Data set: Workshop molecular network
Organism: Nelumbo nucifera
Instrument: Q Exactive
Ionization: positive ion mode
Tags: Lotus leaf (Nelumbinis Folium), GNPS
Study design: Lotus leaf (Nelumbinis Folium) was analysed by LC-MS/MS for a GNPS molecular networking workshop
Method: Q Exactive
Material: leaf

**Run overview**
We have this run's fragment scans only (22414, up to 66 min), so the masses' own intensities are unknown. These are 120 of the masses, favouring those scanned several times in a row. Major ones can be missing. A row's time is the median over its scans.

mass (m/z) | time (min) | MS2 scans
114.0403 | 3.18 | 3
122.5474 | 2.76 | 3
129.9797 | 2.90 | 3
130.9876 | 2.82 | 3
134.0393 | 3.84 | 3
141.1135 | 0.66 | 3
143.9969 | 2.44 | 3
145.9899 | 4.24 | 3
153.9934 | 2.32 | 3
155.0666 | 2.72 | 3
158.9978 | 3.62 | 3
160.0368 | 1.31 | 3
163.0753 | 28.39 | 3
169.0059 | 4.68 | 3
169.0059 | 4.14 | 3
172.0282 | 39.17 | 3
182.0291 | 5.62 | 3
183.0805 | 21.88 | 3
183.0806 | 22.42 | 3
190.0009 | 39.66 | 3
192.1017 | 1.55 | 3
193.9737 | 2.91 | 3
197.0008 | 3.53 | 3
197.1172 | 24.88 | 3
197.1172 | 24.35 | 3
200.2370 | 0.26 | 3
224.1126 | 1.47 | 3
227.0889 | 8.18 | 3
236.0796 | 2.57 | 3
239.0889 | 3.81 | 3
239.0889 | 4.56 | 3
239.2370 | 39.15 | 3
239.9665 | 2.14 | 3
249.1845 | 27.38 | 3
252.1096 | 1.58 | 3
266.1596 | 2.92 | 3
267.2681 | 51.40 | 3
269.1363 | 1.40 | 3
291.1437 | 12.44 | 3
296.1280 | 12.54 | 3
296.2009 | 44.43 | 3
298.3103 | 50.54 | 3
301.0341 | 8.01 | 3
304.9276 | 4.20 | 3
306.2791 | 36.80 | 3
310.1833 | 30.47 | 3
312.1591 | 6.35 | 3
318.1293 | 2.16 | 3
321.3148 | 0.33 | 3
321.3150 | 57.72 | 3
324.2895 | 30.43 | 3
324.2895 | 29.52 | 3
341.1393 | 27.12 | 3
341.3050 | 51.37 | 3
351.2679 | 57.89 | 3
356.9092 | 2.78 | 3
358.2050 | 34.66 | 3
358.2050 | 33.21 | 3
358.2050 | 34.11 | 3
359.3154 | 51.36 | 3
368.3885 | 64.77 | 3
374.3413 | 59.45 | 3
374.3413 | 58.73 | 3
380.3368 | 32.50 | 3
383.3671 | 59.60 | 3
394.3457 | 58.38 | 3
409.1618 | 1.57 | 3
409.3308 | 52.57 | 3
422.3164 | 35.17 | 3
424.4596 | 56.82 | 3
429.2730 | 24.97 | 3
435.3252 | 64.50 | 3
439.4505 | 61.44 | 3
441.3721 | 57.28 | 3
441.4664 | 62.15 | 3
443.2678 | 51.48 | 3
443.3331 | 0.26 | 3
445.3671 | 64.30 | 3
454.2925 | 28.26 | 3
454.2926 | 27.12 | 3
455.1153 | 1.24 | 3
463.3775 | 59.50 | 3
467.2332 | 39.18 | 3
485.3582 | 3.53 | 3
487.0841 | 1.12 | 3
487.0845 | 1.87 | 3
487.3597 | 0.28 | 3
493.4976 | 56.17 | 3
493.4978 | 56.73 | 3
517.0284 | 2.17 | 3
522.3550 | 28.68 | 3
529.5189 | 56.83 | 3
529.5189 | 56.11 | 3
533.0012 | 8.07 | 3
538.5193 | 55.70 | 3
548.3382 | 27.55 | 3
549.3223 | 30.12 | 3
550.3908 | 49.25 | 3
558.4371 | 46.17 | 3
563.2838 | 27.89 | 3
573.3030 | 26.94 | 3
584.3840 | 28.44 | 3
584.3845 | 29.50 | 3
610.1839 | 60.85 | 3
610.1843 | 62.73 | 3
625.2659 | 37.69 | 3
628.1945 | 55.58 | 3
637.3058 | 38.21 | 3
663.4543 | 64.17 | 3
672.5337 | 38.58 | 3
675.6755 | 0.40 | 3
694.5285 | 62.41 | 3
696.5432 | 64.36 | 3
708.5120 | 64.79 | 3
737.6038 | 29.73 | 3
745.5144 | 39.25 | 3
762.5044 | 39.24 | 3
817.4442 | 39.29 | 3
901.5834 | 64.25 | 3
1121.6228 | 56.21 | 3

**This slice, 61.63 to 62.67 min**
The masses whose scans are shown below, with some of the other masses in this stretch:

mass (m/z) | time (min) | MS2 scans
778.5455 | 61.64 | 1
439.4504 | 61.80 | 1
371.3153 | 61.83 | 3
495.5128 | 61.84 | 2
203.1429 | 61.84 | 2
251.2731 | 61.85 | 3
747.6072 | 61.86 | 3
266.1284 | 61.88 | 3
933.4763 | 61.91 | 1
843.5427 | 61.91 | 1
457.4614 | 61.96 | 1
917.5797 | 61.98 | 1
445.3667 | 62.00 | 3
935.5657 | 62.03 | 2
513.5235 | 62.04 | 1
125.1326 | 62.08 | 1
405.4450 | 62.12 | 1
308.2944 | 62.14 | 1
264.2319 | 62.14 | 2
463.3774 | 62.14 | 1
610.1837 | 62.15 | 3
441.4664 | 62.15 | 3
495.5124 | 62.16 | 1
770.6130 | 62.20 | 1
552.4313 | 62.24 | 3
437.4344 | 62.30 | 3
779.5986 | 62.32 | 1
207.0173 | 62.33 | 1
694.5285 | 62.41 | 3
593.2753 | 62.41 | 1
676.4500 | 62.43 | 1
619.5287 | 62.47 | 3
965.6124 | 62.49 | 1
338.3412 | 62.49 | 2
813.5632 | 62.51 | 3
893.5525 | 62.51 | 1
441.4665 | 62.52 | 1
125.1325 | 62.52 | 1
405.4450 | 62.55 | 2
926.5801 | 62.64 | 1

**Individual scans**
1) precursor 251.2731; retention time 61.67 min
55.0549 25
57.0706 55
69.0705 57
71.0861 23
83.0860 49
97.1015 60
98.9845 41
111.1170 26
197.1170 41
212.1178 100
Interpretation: Ion formula C18H35+; adduct and structure open. Confidence 0.98.
Fragment ions:
- m/z 55.0549 C4H7+ (C14H28 lost)
- m/z 57.0706 C4H9+ (C14H26 lost)
- m/z 69.0705 C5H9+ (C13H26 lost)
- m/z 71.0861 C5H11+ (C13H24 lost)
- m/z 83.0860 C6H11+ (C12H24 lost)
- m/z 97.1015 C7H13+ (C11H22 lost)
- m/z 111.1170 C8H15+ (C10H20 lost)

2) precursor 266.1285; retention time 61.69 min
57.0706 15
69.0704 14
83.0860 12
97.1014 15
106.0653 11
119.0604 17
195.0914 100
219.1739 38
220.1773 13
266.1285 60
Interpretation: Ion formula probably C16H16N3O+. Confidence 0.59.
Structure candidates for C16H15N3O [M+H]+, most likely first:
- 2-anilino-1-phenyl-4,5-dihydropyrimidin-6-one, O=C1CCN=C(Nc2ccccc2)N1c1ccccc1: 37%
- none of these: 63%
Fragment ions:
- m/z 57.0706 C4H9+
- m/z 69.0704 C5H9+ (C11H7N3O lost)
- m/z 83.0860 C6H11+ (C10H5N3O lost)
- m/z 106.0653 C7H8N+ (C9H8N2O lost)
- m/z 119.0604 C7H7N2+ (C9H9NO lost)
- m/z 195.0914 C13H11N2+ (C3H5NO lost)
- m/z 266.1285 C16H16N3O+ precursor

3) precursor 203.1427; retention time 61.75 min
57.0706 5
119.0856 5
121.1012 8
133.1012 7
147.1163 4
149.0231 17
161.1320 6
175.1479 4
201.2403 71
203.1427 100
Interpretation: Ion formula probably C14H19O+.

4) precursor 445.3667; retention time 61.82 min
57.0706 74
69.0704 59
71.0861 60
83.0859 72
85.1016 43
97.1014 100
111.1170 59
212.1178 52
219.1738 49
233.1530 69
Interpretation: Ion formula probably C29H49O3+. Confidence 0.78.
Fragment ions:
- m/z 57.0706 C4H9+
- m/z 69.0704 C5H9+
- m/z 71.0861 C5H11+
- m/z 83.0859 C6H11+
- m/z 85.1016 C6H13+
- m/z 97.1014 C7H13+
- m/z 111.1170 C8H15+
- m/z 219.1738 C15H23O+
- m/z 233.1530 C15H21O2+

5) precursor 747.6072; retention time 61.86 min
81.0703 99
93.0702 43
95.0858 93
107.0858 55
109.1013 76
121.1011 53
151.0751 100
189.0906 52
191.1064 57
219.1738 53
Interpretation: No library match. Formula candidates: C41H83N2O9+, score 0.09. Small ions: 121.1011 C9H13+, 109.1013 C8H13+, 107.0858 C8H11+, 95.0858 C7H11+, 93.0702 C7H9+, 81.0703 C6H9+.

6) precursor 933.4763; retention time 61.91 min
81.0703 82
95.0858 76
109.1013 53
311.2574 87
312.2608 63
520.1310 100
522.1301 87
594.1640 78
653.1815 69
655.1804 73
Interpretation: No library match. No confident formula. Small ions: 109.1013 C8H13+, 95.0858 C7H11+, 81.0703 C6H9+.

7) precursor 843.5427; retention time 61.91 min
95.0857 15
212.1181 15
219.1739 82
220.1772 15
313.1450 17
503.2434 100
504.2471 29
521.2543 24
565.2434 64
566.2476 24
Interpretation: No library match. No confident formula. Small ions: 95.0857 C7H11+.

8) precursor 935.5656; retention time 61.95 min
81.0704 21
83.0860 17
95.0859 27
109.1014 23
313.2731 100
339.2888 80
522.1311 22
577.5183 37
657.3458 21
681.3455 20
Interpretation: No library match. No confident formula. Small ions: 109.1014 C8H13+, 95.0859 C7H11+, 83.0860 C6H11+, 81.0704 C6H9+.

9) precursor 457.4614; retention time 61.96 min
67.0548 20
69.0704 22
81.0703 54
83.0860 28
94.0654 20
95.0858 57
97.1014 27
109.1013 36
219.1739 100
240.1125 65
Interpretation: C29H61O3+; most likely C29H60O3 as [M+H]+. No structure assigned. Confidence 0.96.
Fragment ions:
- m/z 67.0548 C5H7+
- m/z 69.0704 C5H9+
- m/z 81.0703 C6H9+
- m/z 83.0860 C6H11+
- m/z 95.0858 C7H11+
- m/z 97.1014 C7H13+
- m/z 109.1013 C8H13+

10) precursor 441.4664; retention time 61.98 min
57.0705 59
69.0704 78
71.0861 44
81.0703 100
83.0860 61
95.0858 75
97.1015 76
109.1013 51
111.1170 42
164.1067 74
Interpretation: Ion formula probably C29H61O2+. Another ion of the same compound would help confirm this. Confidence 0.71.
Fragment ions:
- m/z 57.0705 C4H9+
- m/z 69.0704 C5H9+
- m/z 71.0861 C5H11+
- m/z 81.0703 C6H9+
- m/z 83.0860 C6H11+
- m/z 95.0858 C7H11+
- m/z 97.1015 C7H13+
- m/z 109.1013 C8H13+
- m/z 111.1170 C8H15+

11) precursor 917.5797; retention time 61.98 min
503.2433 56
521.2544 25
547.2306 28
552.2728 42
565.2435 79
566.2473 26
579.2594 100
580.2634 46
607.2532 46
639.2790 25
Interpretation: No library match. No confident formula.

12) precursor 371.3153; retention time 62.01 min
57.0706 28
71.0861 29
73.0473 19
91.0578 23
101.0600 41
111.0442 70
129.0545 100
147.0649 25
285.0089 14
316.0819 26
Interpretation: Tentatively Di(2-ethylhexyl) adipate, CCCCC(CC)COC(=O)CCCCC(=O)OCC(CC)CCCC (C22H42O4, [M+H]+). Confidence 0.66.
Structure candidates for C22H42O4 [M+H]+, most likely first:
- Di(2-ethylhexyl) adipate, CCCCC(CC)COC(=O)CCCCC(=O)OCC(CC)CCCC: 66%
- none of these: 34%
Fragment ions:
- m/z 57.0706 C4H9+
- m/z 71.0861 C5H11+
- m/z 101.0600 C5H9O2+
- m/z 111.0442 C6H7O2+
- m/z 129.0545 C6H9O3+
- m/z 147.0649 C6H11O4+

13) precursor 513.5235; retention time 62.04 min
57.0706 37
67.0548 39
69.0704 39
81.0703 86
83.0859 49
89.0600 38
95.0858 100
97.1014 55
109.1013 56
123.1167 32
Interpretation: C33H69O3+; most likely C33H68O3 as [M+H]+. No structure assigned. Confidence 0.94.
Fragment ions:
- m/z 57.0706 C4H9+
- m/z 67.0548 C5H7+
- m/z 69.0704 C5H9+
- m/z 81.0703 C6H9+
- m/z 83.0859 C6H11+
- m/z 95.0858 C7H11+
- m/z 97.1014 C7H13+
- m/z 109.1013 C8H13+
- m/z 123.1167 C9H15+

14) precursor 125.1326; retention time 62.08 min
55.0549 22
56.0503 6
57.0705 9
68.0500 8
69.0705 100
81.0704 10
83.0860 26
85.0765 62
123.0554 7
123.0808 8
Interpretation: Ion formula probably C9H17+. This spectrum alone may not be enough to confirm it. Confidence 0.84.
Fragment ions:
- m/z 55.0549 C4H7+ (C5H10 lost)
- m/z 57.0705 C4H9+ (C5H8 lost)
- m/z 69.0705 C5H9+ (C4H8 lost)
- m/z 81.0704 C6H9+ (C3H8 lost)
- m/z 83.0860 C6H11+ (C3H6 lost)

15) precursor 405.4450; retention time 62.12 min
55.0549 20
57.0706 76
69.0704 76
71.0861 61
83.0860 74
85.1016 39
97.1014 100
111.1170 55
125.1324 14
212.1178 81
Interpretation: Ion formula probably C29H57+. Another ion of the same compound would help confirm this. Confidence 0.68.
Fragment ions:
- m/z 55.0549 C4H7+
- m/z 57.0706 C4H9+
- m/z 69.0704 C5H9+
- m/z 71.0861 C5H11+
- m/z 83.0860 C6H11+
- m/z 85.1016 C6H13+
- m/z 97.1014 C7H13+
- m/z 111.1170 C8H15+
- m/z 125.1324 C9H17+

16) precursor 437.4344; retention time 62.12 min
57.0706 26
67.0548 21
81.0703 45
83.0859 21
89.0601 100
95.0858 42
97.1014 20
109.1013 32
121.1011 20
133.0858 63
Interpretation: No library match. No confident formula. Small ions: 133.0858 C6H13O3+, 121.1011 C9H13+, 109.1013 C8H13+, 97.1014 C7H13+, 95.0858 C7H11+, 89.0601 C4H9O2+, 83.0859 C6H11+, 81.0703 C6H9+. Possible markers: 133.0858 (polyethylene glycol unit), 89.0601 (polyethylene glycol unit).

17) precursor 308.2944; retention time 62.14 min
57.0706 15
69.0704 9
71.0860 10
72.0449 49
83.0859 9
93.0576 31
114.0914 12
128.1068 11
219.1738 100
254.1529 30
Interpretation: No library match. No confident formula. Small ions: 128.1068 C7H14NO+, 114.0914 C6H12NO+, 83.0859 C6H11+, 72.0449 C3H6NO+, 71.0860 C5H11+, 69.0704 C5H9+.

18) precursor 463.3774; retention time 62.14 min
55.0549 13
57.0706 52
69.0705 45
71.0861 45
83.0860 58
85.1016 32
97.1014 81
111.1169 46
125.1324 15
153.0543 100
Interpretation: Ion formula probably C29H51O4+. Confidence 0.80.
Fragment ions:
- m/z 55.0549 C4H7+
- m/z 57.0706 C4H9+
- m/z 69.0705 C5H9+
- m/z 71.0861 C5H11+
- m/z 83.0860 C6H11+
- m/z 85.1016 C6H13+
- m/z 97.1014 C7H13+
- m/z 111.1169 C8H15+
- m/z 125.1324 C9H17+
- m/z 153.0543 C8H9O3+

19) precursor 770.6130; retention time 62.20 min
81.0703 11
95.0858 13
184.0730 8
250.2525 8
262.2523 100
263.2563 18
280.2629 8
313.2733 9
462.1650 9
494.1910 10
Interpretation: C44H84NO9+; most likely C44H83NO9 as [M+H]+. No structure assigned. Confidence 0.95.
Fragment ions:
- m/z 81.0703 C6H9+
- m/z 95.0858 C7H11+
- m/z 250.2525 C17H32N+
- m/z 262.2523 C18H32N+
- m/z 280.2629 C18H34NO+
- m/z 313.2733 C19H37O3+

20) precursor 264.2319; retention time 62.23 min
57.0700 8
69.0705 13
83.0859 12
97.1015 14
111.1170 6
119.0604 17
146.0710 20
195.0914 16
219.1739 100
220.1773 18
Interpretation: Ion formula probably C17H30NO+. Confidence 0.75.
Fragment ions:
- m/z 57.0700 C4H9+
- m/z 69.0705 C5H9+ (C12H21NO lost)
- m/z 83.0859 C6H11+ (C11H19NO lost)
- m/z 97.1015 C7H13+ (C10H17NO lost)
- m/z 111.1170 C8H15+ (C9H15NO lost)
- m/z 219.1739 C15H23O+ (C2H7N lost)

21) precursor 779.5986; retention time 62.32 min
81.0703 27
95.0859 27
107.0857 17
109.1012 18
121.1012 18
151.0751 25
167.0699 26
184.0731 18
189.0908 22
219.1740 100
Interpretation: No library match. No confident formula. Small ions: 121.1012 C9H13+, 109.1012 C8H13+, 107.0857 C8H11+, 95.0859 C7H11+, 81.0703 C6H9+.

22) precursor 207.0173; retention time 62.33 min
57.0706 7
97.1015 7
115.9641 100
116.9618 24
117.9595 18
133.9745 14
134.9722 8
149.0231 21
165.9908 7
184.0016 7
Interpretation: Likely inorganic or metal-containing ion. Confidence 0.80.

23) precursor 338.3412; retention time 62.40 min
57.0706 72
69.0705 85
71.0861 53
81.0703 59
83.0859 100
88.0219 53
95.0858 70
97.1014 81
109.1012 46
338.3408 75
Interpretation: Likely the lipid FA 22:1 amide (C22H43NO, [M+H]+). Confidence 0.84.
Fragment ions:
- m/z 57.0706 C4H9+
- m/z 69.0705 C5H9+
- m/z 71.0861 C5H11+
- m/z 81.0703 C6H9+
- m/z 83.0859 C6H11+
- m/z 95.0858 C7H11+
- m/z 97.1014 C7H13+
- m/z 109.1012 C8H13+
- m/z 338.3408 C22H44NO+ precursor

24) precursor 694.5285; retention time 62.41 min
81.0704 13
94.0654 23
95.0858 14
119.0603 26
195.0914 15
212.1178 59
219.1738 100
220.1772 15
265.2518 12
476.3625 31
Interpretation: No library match. No confident formula. Small ions: 119.0603 C7H7N2+, 95.0858 C7H11+, 94.0654 C6H8N+, 81.0704 C6H9+.

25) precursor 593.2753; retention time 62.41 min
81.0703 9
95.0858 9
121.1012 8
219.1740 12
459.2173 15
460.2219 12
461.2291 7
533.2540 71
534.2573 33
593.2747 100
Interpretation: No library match. No confident formula. Losses from the precursor: C2H4O2 to 533.2540. Small ions: 121.1012 C9H13+, 95.0858 C7H11+, 81.0703 C6H9+.

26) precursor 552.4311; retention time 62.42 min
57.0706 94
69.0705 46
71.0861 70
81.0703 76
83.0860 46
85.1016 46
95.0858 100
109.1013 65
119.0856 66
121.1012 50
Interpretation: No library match. No confident formula. Small ions: 121.1012 C9H13+, 119.0856 C9H11+, 109.1013 C8H13+, 95.0858 C7H11+, 85.1016 C6H13+, 83.0860 C6H11+, 81.0703 C6H9+, 71.0861 C5H11+.

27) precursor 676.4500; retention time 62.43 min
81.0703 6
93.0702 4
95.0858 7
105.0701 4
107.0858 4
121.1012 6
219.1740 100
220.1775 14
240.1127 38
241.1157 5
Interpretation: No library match. No confident formula. Small ions: 121.1012 C9H13+, 95.0858 C7H11+, 81.0703 C6H9+.

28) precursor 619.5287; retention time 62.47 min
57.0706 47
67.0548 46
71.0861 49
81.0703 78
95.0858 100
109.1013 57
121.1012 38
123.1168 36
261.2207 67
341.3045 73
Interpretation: C39H71O5+; most likely C39H70O5 as [M+H]+. No structure assigned. Confidence 0.97.
Fragment ions:
- m/z 57.0706 C4H9+
- m/z 67.0548 C5H7+
- m/z 71.0861 C5H11+
- m/z 81.0703 C6H9+
- m/z 95.0858 C7H11+
- m/z 109.1013 C8H13+
- m/z 121.1012 C9H13+
- m/z 123.1168 C9H15+
- m/z 261.2207 C18H29O+
- m/z 341.3045 C21H41O3+

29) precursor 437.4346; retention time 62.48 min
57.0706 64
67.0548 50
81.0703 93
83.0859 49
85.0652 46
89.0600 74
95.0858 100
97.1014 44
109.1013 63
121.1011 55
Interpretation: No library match. No confident formula. Small ions: 121.1011 C9H13+, 109.1013 C8H13+, 97.1014 C7H13+, 95.0858 C7H11+, 89.0600 C4H9O2+, 85.0652 C5H9O+, 83.0859 C6H11+, 81.0703 C6H9+. Possible markers: 89.0600 (polyethylene glycol unit).

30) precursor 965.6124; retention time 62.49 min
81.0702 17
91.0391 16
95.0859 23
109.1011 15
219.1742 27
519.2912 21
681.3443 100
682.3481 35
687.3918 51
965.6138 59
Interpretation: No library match. No confident formula. Small ions: 109.1011 C8H13+, 95.0859 C7H11+, 91.0391 C3H7O3+, 81.0702 C6H9+.

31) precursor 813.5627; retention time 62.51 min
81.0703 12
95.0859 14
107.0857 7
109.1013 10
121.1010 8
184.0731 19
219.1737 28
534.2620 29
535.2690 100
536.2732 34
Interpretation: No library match. No confident formula. Small ions: 121.1010 C9H13+, 109.1013 C8H13+, 107.0857 C8H11+, 95.0859 C7H11+, 81.0703 C6H9+.

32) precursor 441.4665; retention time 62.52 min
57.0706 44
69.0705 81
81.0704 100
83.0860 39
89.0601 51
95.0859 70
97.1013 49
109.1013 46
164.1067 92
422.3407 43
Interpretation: Ion formula probably C29H61O2+. Another ion of the same compound would help confirm this. Confidence 0.70.
Fragment ions:
- m/z 57.0706 C4H9+
- m/z 69.0705 C5H9+
- m/z 81.0704 C6H9+
- m/z 83.0860 C6H11+
- m/z 95.0859 C7H11+
- m/z 97.1013 C7H13+
- m/z 109.1013 C8H13+

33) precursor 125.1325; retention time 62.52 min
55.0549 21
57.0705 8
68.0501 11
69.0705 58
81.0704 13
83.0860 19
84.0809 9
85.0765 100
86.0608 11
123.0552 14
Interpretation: Ion formula probably C9H17+. This spectrum alone may not be enough to confirm it.

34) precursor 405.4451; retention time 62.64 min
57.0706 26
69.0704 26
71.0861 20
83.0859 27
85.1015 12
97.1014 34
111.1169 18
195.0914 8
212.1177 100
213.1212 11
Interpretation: Ion formula probably C29H57+. Another ion of the same compound would help confirm this. Confidence 0.73.
Fragment ions:
- m/z 57.0706 C4H9+
- m/z 69.0704 C5H9+
- m/z 71.0861 C5H11+
- m/z 83.0859 C6H11+
- m/z 85.1015 C6H13+
- m/z 97.1014 C7H13+
- m/z 111.1169 C8H15+

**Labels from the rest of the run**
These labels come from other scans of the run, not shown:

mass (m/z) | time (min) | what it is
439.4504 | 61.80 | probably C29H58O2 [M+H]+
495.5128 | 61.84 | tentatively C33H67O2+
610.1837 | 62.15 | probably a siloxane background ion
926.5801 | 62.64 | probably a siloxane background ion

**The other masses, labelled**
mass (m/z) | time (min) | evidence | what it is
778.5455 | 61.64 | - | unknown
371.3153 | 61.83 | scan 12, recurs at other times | tentatively Di(2-ethylhexyl) adipate, C22H42O4 [M+H]+, usually a lab contaminant (perhaps background, or a peak's tail)
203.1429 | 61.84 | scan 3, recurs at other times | tentatively C14H19O+ (perhaps background, or a peak's tail)
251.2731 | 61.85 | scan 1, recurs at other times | C18H35+ (perhaps background, or a peak's tail)
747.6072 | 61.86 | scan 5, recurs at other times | unknown (perhaps background, or a peak's tail)
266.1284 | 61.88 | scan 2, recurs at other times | tentatively C16H16N3O+ (perhaps background, or a peak's tail)
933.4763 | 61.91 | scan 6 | unknown
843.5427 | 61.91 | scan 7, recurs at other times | unknown (perhaps background, or a peak's tail)
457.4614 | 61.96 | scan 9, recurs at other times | probably C29H60O3 [M+H]+ (perhaps background, or a peak's tail)
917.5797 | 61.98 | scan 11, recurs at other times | unknown (perhaps background, or a peak's tail)
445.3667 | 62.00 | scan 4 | tentatively C29H49O3+
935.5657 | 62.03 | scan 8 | unknown
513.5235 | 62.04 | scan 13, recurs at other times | probably C33H68O3 [M+H]+ (perhaps background, or a peak's tail)
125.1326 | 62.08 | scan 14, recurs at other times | tentatively C9H17+ (perhaps background, or a peak's tail)
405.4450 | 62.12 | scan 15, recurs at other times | tentatively C29H57+ (perhaps background, or a peak's tail)
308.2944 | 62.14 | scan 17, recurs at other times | unknown (perhaps background, or a peak's tail)
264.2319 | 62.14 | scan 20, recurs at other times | tentatively C17H30NO+ (perhaps background, or a peak's tail)
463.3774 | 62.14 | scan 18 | tentatively C29H51O4+
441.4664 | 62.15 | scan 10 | tentatively C29H61O2+
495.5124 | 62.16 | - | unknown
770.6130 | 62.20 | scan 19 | probably C44H83NO9 [M+H]+
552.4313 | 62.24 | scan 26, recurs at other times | unknown (perhaps background, or a peak's tail)
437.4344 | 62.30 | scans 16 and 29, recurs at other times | unknown (perhaps background, or a peak's tail)
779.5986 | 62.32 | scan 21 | unknown
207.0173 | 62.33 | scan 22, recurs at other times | probably an inorganic or metal-containing ion (perhaps background, or a peak's tail)
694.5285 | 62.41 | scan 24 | unknown
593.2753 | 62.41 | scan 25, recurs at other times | unknown (perhaps background, or a peak's tail)
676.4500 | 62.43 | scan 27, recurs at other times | unknown (perhaps background, or a peak's tail)
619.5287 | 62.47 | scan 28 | probably C39H70O5 [M+H]+
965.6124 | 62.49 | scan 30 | unknown
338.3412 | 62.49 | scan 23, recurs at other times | likely FA 22:1 amide, C22H43NO [M+H]+, usually a lab contaminant (perhaps background, or a peak's tail)
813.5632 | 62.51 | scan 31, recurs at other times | unknown (perhaps background, or a peak's tail)
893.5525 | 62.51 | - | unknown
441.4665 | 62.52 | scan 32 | tentatively C29H61O2+
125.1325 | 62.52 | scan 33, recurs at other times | tentatively C9H17+ (perhaps background, or a peak's tail)
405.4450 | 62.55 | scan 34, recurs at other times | tentatively C29H57+ (perhaps background, or a peak's tail)